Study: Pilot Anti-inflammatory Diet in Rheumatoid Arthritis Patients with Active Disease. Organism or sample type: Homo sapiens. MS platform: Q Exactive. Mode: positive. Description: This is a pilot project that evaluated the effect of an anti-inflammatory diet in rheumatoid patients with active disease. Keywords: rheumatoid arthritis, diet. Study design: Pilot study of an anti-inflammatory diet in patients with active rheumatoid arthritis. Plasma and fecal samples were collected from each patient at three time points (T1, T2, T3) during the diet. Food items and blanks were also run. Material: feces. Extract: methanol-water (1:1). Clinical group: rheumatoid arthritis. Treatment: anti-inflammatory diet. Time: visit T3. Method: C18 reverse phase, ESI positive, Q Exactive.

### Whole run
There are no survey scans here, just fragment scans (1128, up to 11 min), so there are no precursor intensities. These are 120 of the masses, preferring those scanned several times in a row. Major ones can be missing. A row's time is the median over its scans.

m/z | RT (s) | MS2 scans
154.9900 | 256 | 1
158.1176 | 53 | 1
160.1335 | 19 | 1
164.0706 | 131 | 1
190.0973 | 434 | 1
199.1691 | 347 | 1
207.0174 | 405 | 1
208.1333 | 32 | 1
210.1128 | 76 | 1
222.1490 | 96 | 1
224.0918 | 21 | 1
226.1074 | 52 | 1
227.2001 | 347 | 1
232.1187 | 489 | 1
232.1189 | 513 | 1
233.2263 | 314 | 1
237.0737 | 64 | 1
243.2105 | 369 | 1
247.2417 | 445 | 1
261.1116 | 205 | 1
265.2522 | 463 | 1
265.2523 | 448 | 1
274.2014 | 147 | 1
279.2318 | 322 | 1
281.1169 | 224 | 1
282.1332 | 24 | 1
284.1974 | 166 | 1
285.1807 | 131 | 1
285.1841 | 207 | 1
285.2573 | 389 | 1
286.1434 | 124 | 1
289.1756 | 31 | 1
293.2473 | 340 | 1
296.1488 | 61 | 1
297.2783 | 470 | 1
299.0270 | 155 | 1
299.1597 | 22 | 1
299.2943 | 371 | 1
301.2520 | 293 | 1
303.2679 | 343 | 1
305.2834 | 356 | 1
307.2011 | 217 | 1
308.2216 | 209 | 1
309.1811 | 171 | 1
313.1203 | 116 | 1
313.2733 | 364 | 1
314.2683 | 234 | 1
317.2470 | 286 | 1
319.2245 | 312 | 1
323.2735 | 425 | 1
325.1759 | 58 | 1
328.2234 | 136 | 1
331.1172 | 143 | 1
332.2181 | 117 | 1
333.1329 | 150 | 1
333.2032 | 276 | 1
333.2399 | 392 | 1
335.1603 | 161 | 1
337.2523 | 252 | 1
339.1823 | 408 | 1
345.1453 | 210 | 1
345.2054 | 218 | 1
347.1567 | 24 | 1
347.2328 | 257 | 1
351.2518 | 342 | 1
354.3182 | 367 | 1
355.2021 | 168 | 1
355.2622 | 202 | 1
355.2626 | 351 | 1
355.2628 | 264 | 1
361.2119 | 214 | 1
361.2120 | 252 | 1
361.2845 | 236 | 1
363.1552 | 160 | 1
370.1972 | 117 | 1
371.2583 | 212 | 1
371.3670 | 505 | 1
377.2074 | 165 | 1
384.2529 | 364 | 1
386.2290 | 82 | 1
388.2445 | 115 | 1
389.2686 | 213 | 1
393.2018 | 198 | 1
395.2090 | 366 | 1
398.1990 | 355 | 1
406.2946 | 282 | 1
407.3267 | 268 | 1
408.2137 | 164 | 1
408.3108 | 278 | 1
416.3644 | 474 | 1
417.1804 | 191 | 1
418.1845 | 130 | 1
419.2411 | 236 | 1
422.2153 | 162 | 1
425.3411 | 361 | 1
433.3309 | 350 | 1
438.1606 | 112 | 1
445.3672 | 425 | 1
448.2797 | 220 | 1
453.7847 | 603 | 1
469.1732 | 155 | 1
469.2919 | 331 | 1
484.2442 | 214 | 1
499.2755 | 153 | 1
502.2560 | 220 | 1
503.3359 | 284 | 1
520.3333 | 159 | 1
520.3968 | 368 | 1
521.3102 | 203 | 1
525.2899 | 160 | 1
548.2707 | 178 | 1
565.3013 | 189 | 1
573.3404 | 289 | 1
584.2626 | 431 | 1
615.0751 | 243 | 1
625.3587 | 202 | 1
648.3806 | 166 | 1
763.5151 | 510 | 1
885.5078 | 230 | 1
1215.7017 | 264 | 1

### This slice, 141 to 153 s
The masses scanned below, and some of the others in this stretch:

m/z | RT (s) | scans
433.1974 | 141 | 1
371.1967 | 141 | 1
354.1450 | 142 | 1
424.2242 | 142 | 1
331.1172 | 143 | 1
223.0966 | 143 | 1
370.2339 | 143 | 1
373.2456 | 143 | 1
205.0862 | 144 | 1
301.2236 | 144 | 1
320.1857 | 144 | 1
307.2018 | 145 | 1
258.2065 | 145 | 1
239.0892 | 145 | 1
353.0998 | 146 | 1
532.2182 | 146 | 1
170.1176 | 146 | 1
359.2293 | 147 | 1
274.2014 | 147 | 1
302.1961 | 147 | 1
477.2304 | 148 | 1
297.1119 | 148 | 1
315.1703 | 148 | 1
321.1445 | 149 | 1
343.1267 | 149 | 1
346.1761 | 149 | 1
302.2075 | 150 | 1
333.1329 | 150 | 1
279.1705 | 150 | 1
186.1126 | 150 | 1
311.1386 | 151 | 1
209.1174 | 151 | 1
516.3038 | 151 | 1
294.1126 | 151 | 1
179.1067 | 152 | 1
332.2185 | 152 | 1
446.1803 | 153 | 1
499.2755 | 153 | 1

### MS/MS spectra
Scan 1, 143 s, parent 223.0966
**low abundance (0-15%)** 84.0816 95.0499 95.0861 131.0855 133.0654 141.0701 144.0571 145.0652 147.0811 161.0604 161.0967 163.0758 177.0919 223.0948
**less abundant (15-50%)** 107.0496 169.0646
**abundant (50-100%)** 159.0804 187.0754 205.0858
C12H15O4+; most likely C12H14O4 as [M+H]+. No structure assigned.
Fragment ions:
  107.0496 = C7H7O+ loss of C5H8O3
  131.0855 = C10H11+ loss of C2H4O4
  133.0654 = C9H9O+ loss of C3H6O3
  141.0701 = C11H9+
  145.0652 = C10H9O+ loss of C2H6O3
  147.0811 = C10H11O+ loss of C2H4O3
  159.0804 = C11H11O+ loss of CH2O2 + H2O
  161.0604 = C10H9O2+ loss of C2H6O2
  169.0646 = C12H9O+ loss of 3 H2O
  177.0919 = C11H13O2+ loss of CH2O2
  187.0754 = C12H11O2+ loss of 2 H2O
  205.0858 = C12H13O3+ loss of H2O
  223.0948 = C12H15O4+ (precursor)

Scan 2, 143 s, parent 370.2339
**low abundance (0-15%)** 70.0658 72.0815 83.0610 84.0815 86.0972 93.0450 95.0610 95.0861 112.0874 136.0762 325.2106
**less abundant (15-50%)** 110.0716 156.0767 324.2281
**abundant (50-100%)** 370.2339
Level 3: related to the [M+H]+ ion of a known compound, CCCCCCCCCCCC(=O)NC(Cc1c[nH]cn1)C(=O)O, with +O2 (+31.9898 Da). So [M+H]+ of C18H31N3O5. Probably two more oxygens; the site is not known. Treat the relationship as a lead only.
Fragment ions:
  83.0610 = C4H7N2+
  93.0450 = C5H5N2+
  95.0610 = C5H7N2+
  95.0861 = C7H11+
  110.0716 = C5H8N3+
  112.0874 = C5H10N3+
  156.0767 = C6H10N3O2+
  324.2281 = C17H30N3O3+ loss of CH2O2
  370.2339 = C18H32N3O5+ (precursor)

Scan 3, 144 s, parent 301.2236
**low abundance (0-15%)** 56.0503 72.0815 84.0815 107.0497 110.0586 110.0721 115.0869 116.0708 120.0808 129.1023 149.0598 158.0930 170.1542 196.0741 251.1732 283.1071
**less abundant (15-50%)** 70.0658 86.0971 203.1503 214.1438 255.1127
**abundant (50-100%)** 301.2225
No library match. No confident formula. By mass alone: 170.1542 C10H20NO+, 158.0930 C6H12N3O2+, 129.1023 C6H13N2O+, 120.0808 C8H10N+, 116.0708 C5H10NO2+, 115.0869 C5H11N2O+, 86.0971 C5H12N+, 84.0815 C5H10N+. Often a marker: 86.0971 (leucine or isoleucine immonium), 84.0815 (lysine or pipecolate immonium); isomers are possible.

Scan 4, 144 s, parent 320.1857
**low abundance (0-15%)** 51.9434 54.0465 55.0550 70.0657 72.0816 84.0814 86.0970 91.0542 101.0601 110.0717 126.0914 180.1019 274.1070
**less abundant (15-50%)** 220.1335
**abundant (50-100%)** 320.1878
Composition C18H26NO4+; not identified further. A better scan would help confirm this.
Fragment ions:
  55.0550 = C4H7+
  70.0657 = C4H8N+
  72.0816 = C4H10N+
  84.0814 = C5H10N+
  86.0970 = C5H12N+
  91.0542 = C7H7+
  101.0601 = C5H9O2+
  126.0914 = C7H12NO+ loss of C11H14O3
  180.1019 = C10H14NO2+ loss of C8H12O2
  220.1335 = C13H18NO2+ loss of C5H8O2
  320.1878 = C18H26NO4+ (precursor)

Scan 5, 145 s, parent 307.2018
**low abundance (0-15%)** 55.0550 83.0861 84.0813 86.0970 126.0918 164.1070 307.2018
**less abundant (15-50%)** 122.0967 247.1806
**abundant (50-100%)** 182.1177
Tentative composition C17H27N2O3+.
Fragment ions:
  86.0970 = C5H12N+
  122.0967 = C8H12N+ loss of C9H15NO3
  126.0918 = C7H12NO+ loss of C10H15NO2
  164.1070 = C10H14NO+ loss of C7H13NO2
  182.1177 = C10H16NO2+ loss of C7H11NO
  247.1806 = C15H23N2O+ loss of C2H4O2
  307.2018 = C17H27N2O3+ (precursor)

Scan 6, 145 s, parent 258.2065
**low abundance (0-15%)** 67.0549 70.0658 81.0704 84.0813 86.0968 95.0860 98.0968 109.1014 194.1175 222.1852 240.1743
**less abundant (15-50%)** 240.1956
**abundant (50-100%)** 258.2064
C14H28NO3+; most likely C14H27NO3 as [M+H]+. No structure assigned.
Possible structures for C14H27NO3 [M+H]+ (probability):
  CC1NC(CCCCCCCC(=O)O)CCC1O: 21%
  not listed: 79%
Fragment ions:
  70.0658 = C4H8N+ loss of C10H20O3
  81.0704 = C6H9+ loss of C8H19NO3
  95.0860 = C7H11+ loss of C7H17NO3
  98.0968 = C6H12N+ loss of C8H16O3
  109.1014 = C8H13+ loss of C6H15NO3
  222.1852 = C14H24NO+ loss of 2 H2O
  240.1956 = C14H26NO2+ loss of H2O
  258.2064 = C14H28NO3+ (precursor)

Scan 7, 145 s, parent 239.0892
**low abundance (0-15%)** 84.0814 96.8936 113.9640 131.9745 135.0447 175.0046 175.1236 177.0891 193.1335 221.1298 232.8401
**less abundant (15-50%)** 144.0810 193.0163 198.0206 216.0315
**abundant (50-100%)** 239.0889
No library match. No confident formula. By mass alone: 144.0810 C10H10N+, 84.0814 C5H10N+.

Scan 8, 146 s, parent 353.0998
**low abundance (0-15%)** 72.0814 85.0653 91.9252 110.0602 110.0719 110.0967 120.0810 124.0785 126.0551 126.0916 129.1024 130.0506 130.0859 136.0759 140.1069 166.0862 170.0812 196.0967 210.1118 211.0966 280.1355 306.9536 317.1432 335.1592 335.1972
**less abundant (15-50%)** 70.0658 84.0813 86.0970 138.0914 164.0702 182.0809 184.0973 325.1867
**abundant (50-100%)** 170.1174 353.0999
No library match. No confident formula. By mass alone: 170.0812 C8H12NO3+, 140.1069 C8H14NO+, 138.0914 C8H12NO+, 136.0759 C8H10NO+, 130.0506 C5H8NO3+, 129.1024 C6H13N2O+, 126.0916 C7H12NO+, 126.0551 C6H8NO2+, 120.0810 C8H10N+, 110.0967 C7H12N+, 110.0719 C5H8N3+, 110.0602 C6H8NO+, 86.0970 C5H12N+, 85.0653 C5H9O+, 84.0813 C5H10N+, 72.0814 C4H10N+. Often a marker: 86.0970 (leucine or isoleucine immonium), 84.0813 (lysine or pipecolate immonium); isomers are possible.

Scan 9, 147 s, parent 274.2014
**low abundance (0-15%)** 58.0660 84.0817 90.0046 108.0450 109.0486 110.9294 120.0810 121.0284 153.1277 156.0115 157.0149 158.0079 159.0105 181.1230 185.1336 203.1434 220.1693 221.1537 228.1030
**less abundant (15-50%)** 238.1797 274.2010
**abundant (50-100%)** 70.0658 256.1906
Tentative composition C14H28NO4+.
Fragment ions:
  58.0660 = C3H8N+
  70.0658 = C4H8N+
  84.0817 = C5H10N+ loss of C9H18O4
  108.0450 = C6H6NO+
  120.0810 = C8H10N+
  121.0284 = C7H5O2+
  153.1277 = C10H17O+ loss of C4H11NO3
  181.1230 = C11H17O2+
  185.1336 = C14H17+
  203.1434 = C14H19O+
  220.1693 = C14H22NO+ loss of 3 H2O
  221.1537 = C14H21O2+ loss of 2 H2O + NH3
  238.1797 = C14H24NO2+ loss of 2 H2O
  256.1906 = C14H26NO3+ loss of H2O
  274.2010 = C14H28NO4+ (precursor)

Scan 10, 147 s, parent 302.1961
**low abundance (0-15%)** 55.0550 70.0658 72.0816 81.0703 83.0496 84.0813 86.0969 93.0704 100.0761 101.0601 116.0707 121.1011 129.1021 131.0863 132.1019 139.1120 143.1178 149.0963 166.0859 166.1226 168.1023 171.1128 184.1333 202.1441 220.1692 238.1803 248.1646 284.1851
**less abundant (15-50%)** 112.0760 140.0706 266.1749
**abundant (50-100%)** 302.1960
C15H28NO5+; most likely C15H27NO5 as [M+H]+. No structure assigned.
Fragment ions:
  55.0550 = C4H7+
  70.0658 = C4H8N+
  81.0703 = C6H9+
  83.0496 = C5H7O+
  84.0813 = C5H10N+
  86.0969 = C5H12N+
  100.0761 = C5H10NO+
  101.0601 = C5H9O2+
  112.0760 = C6H10NO+ loss of C9H18O4
  140.0706 = C7H10NO2+ loss of C8H18O3
  149.0963 = C10H13O+
  166.1226 = C10H16NO+ loss of C5H12O4
  184.1333 = C10H18NO2+ loss of C5H10O3
  202.1441 = C10H20NO3+ loss of C5H8O2
  220.1692 = C14H22NO+
  238.1803 = C14H24NO2+ loss of CH2O2 + H2O
  248.1646 = C15H22NO2+ loss of 3 H2O
  266.1749 = C15H24NO3+ loss of 2 H2O
  302.1960 = C15H28NO5+ (precursor)

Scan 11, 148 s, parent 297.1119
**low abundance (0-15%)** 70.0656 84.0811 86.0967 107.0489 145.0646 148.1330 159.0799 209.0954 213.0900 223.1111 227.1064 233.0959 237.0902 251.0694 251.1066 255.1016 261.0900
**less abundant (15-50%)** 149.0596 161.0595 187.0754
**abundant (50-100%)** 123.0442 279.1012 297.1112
Composition C18H17O4+; not identified further.
Fragment ions:
  123.0442 = C7H7O2+ loss of C11H10O2
  145.0646 = C10H9O+ loss of C8H8O3
  149.0596 = C9H9O2+ loss of C9H8O2
  159.0799 = C11H11O+ loss of C7H6O3
  161.0595 = C10H9O2+ loss of C8H8O2
  187.0754 = C12H11O2+ loss of C6H6O2
  227.1064 = C15H15O2+ loss of C3H2O2
  251.1066 = C17H15O2+ loss of CH2O2
  255.1016 = C16H15O3+ loss of C2H2O
  279.1012 = C18H15O3+ loss of H2O
  297.1112 = C18H17O4+ (precursor)

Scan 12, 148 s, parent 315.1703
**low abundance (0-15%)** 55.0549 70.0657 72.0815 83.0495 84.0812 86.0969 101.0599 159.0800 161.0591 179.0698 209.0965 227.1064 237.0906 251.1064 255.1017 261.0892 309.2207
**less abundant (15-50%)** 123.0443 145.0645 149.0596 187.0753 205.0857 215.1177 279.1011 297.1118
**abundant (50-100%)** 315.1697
Tentative composition C18H23N2O3+. A better scan would help confirm this.
Fragment ions:
  55.0549 = C4H7+
  70.0657 = C4H8N+
  72.0815 = C4H10N+
  83.0495 = C5H7O+
  84.0812 = C5H10N+
  86.0969 = C5H12N+
  101.0599 = C5H9O2+
  123.0443 = C7H7O2+ loss of C11H16N2O
  145.0645 = C10H9O+ loss of C8H14N2O2
  149.0596 = C9H9O2+ loss of C9H14N2O
  161.0591 = C10H9O2+ loss of C8H14N2O
  179.0698 = C10H11O3+ loss of C8H12N2
  187.0753 = C12H11O2+ loss of C6H12N2O
  205.0857 = C12H13O3+ loss of C6H10N2
  209.0965 = C15H13O+ loss of C3H10N2O2
  215.1177 = C13H15N2O+ loss of C5H8O2
  227.1064 = C15H15O2+ loss of C3H8N2O
  237.0906 = C16H13O2+
  251.1064 = C17H15O2+
  255.1017 = C16H15O3+ loss of C2H8N2
  315.1697 = C18H23N2O3+ (precursor)

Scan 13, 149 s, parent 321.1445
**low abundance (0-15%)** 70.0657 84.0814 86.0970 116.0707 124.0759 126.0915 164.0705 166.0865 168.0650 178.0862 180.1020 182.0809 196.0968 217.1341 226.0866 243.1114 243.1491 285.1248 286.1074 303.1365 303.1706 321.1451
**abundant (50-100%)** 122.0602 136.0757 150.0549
Tentative composition C16H21N2O5+.
Possible structures for C16H20N2O5 [M+H]+ (probability):
  CC1=C(O)C(=CO)C(CO)=CN1Cc1cnc(C)c(O)c1CO: 7%
  Cc1ncc(Cc2nc(C)c(O)c(CO)c2CO)c(CO)c1O: 4%
  Cc1ncc(CO)c(Cc2nc(C)c(O)c(CO)c2CO)c1O: 4%
  CC1=C(O)C(=CO)C(CO)=CN1Cc1c(CO)cnc(C)c1O: 3%
  not listed: 82%
Fragment ions:
  70.0657 = C4H8N+
  84.0814 = C5H10N+
  86.0970 = C5H12N+
  122.0602 = C7H8NO+ loss of C9H13NO4
  136.0757 = C8H10NO+ loss of C8H11NO4
  150.0549 = C8H8NO2+ loss of C8H13NO3
  164.0705 = C9H10NO2+ loss of C7H11NO3
  166.0865 = C9H12NO2+ loss of C7H9NO3
  168.0650 = C8H10NO3+ loss of C8H11NO2
  178.0862 = C10H12NO2+ loss of C6H9NO3
  180.1020 = C10H14NO2+ loss of C6H7NO3
  196.0968 = C10H14NO3+ loss of C6H7NO2
  226.0866 = C14H12NO2+
  286.1074 = C16H16NO4+ loss of H2O + NH3
  321.1451 = C16H21N2O5+ (precursor)

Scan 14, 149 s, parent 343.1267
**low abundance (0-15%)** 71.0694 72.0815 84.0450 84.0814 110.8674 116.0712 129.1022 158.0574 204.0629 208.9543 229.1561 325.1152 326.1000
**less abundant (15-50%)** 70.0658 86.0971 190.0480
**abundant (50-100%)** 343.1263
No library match. No confident formula. Neutral losses: NH3 to 326.1000. By mass alone: 129.1022 C6H13N2O+, 116.0712 C5H10NO2+, 86.0971 C5H12N+, 84.0814 C5H10N+, 84.0450 C4H6NO+, 72.0815 C4H10N+. Often a marker: 86.0971 (leucine or isoleucine immonium), 84.0814 (lysine or pipecolate immonium), 84.0450 (glutamate or glutamine fragment); isomers are possible.

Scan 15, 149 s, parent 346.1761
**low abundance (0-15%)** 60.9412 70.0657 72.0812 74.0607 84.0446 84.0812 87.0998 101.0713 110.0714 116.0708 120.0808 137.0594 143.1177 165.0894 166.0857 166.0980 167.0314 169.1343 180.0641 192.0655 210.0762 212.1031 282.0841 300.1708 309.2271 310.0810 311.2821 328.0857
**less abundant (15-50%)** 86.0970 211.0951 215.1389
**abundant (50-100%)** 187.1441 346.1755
Tentative composition C18H24N3O4+.
Fragment ions:
  70.0657 = C4H8N+
  72.0812 = C4H10N+
  74.0607 = C3H8NO+
  84.0446 = C4H6NO+
  84.0812 = C5H10N+
  86.0970 = C5H12N+
  101.0713 = C4H9N2O+
  110.0714 = C5H8N3+
  116.0708 = C5H10NO2+
  120.0808 = C8H10N+
  137.0594 = C8H9O2+
  143.1177 = C7H15N2O+
  166.0857 = C9H12NO2+ loss of C9H12N2O2
  166.0980 = C8H12N3O+ loss of C10H12O3
  169.1343 = C9H17N2O+ loss of C9H7NO3
  187.1441 = C9H19N2O2+ loss of C9H5NO2
  192.0655 = C10H10NO3+ loss of C8H14N2O
  210.0762 = C10H12NO4+ loss of C8H12N2
  211.0951 = C9H13N3O3+•
  212.1031 = C9H14N3O3+ loss of C9H10O
  215.1389 = C10H19N2O3+ loss of C8H5NO
  300.1708 = C17H22N3O2+ loss of CH2O2
  346.1755 = C18H24N3O4+ (precursor)

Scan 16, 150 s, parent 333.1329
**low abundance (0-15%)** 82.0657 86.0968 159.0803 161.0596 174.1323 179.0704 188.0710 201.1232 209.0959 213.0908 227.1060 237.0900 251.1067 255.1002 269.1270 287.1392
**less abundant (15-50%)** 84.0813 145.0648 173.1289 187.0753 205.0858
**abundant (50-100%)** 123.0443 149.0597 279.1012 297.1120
The ion is best explained as C18H21O6+.
Fragment ions:
  123.0443 = C7H7O2+
  145.0648 = C10H9O+ loss of C8H12O5
  149.0597 = C9H9O2+ loss of C9H12O4
  159.0803 = C11H11O+ loss of C7H10O5
  161.0596 = C10H9O2+ loss of C8H12O4
  179.0704 = C10H11O3+ loss of C8H10O3
  187.0753 = C12H11O2+ loss of C6H10O4
  205.0858 = C12H13O3+ loss of C6H8O3
  251.1067 = C17H15O2+
  279.1012 = C18H15O3+ loss of 3 H2O
  297.1120 = C18H17O4+ loss of 2 H2O

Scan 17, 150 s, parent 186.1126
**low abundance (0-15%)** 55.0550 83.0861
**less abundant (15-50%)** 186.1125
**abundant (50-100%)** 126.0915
Composition C9H16NO3+; not identified further.
Fragment ions:
  83.0861 = C6H11+ loss of C3H5NO3
  126.0915 = C7H12NO+ loss of C2H4O2
  186.1125 = C9H16NO3+ (precursor)

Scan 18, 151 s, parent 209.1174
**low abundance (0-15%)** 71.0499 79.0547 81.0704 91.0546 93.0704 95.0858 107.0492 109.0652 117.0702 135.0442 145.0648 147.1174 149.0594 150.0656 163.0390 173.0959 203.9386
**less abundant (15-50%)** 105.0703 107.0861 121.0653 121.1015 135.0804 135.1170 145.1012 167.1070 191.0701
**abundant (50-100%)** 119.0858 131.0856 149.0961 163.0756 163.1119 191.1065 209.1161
[M+H]+ of C12H16O3. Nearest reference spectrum 2-Methyl-3-methoxy-4-phenylbutyric acid, O=C(O)C(C)C(Cc1ccccc1)OC; the fit is partial, so an isomer is as likely.
Fragment ions:
  79.0547 = C6H7+ loss of C6H10O3
  81.0704 = C6H9+ loss of C6H8O3
  91.0546 = C7H7+ loss of C5H10O3
  93.0704 = C7H9+ loss of C5H8O3
  105.0703 = C8H9+ loss of C4H8O3
  107.0492 = C7H7O+ loss of C5H10O2
  107.0861 = C8H11+ loss of C4H6O3
  117.0702 = C9H9+ loss of C3H8O3
  119.0858 = C9H11+ loss of C3H6O3
  121.1015 = C9H13+ loss of C3H4O3
  131.0856 = C10H11+ loss of C2H6O3
  135.1170 = C10H15+ loss of C2H2O3
  145.1012 = C11H13+ loss of CH2O2 + H2O
  149.0594 = C9H9O2+ loss of C3H8O
  149.0961 = C10H13O+ loss of C2H4O2
  163.0756 = C10H11O2+ loss of C2H6O
  163.1119 = C11H15O+ loss of CH2O2
  167.1070 = C10H15O2+ loss of C2H2O
  173.0959 = C12H13O+ loss of 2 H2O
  191.1065 = C12H15O2+ loss of H2O
  209.1161 = C12H17O3+ (precursor)

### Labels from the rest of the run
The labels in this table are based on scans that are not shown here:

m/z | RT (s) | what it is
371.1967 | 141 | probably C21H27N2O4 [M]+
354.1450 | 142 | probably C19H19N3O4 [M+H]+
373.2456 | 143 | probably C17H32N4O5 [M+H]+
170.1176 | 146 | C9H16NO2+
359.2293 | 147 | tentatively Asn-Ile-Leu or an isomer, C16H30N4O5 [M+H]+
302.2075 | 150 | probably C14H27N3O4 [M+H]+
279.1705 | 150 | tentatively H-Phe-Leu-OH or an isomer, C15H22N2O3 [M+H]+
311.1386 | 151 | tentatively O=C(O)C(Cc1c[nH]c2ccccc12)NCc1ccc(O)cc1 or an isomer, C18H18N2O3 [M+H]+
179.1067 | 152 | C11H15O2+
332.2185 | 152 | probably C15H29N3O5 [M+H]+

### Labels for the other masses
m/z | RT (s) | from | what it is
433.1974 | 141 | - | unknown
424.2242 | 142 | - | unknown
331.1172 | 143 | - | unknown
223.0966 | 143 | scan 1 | probably C12H14O4 [M+H]+
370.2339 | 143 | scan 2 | probably C18H31N3O5 [M+H]+
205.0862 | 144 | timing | probably [M+H-H2O]+ of the molecule that gives 223.0966 (C12H14O4)
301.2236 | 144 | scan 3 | unknown
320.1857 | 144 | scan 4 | probably C18H26NO4+
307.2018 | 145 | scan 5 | tentatively C17H27N2O3+
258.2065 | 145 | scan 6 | probably C14H27NO3 [M+H]+
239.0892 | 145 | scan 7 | unknown
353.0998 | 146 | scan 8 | unknown
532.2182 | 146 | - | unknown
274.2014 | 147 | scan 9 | tentatively C14H28NO4+
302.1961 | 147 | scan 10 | probably C15H27NO5 [M+H]+
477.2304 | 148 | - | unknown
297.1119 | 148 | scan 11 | C18H17O4+
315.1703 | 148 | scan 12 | tentatively C18H23N2O3+
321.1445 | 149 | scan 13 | tentatively C16H21N2O5+
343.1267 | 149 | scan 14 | unknown
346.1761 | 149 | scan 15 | tentatively C18H24N3O4+
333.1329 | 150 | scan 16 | C18H21O6+
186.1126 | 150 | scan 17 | C9H16NO3+
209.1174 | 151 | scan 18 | tentatively 2-Methyl-3-methoxy-4-phenylbutyric acid or an isomer, C12H16O3 [M+H]+
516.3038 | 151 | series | likely an ethoxylated polymer, one of a series with steps of C2H4O
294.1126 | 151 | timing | probably [M+H-NH3]+ of the molecule that gives 311.1386 (tentatively O=C(O)C(Cc1c[nH]c2ccccc12)NCc1ccc(O)cc1 or an isomer)
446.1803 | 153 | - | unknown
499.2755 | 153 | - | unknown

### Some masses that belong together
- At 143 s, 2 masses probably come from one molecule, C12H14O4: 223.0966 [M+H]+ and 205.0862 [M+H-H2O]+.
- At 151 s, 2 masses probably come from one molecule, tentatively O=C(O)C(Cc1c[nH]c2ccccc12)NCc1ccc(O)cc1 or an isomer (C18H18N2O3): 311.1386 [M+H]+ and 294.1126 [M+H-NH3]+.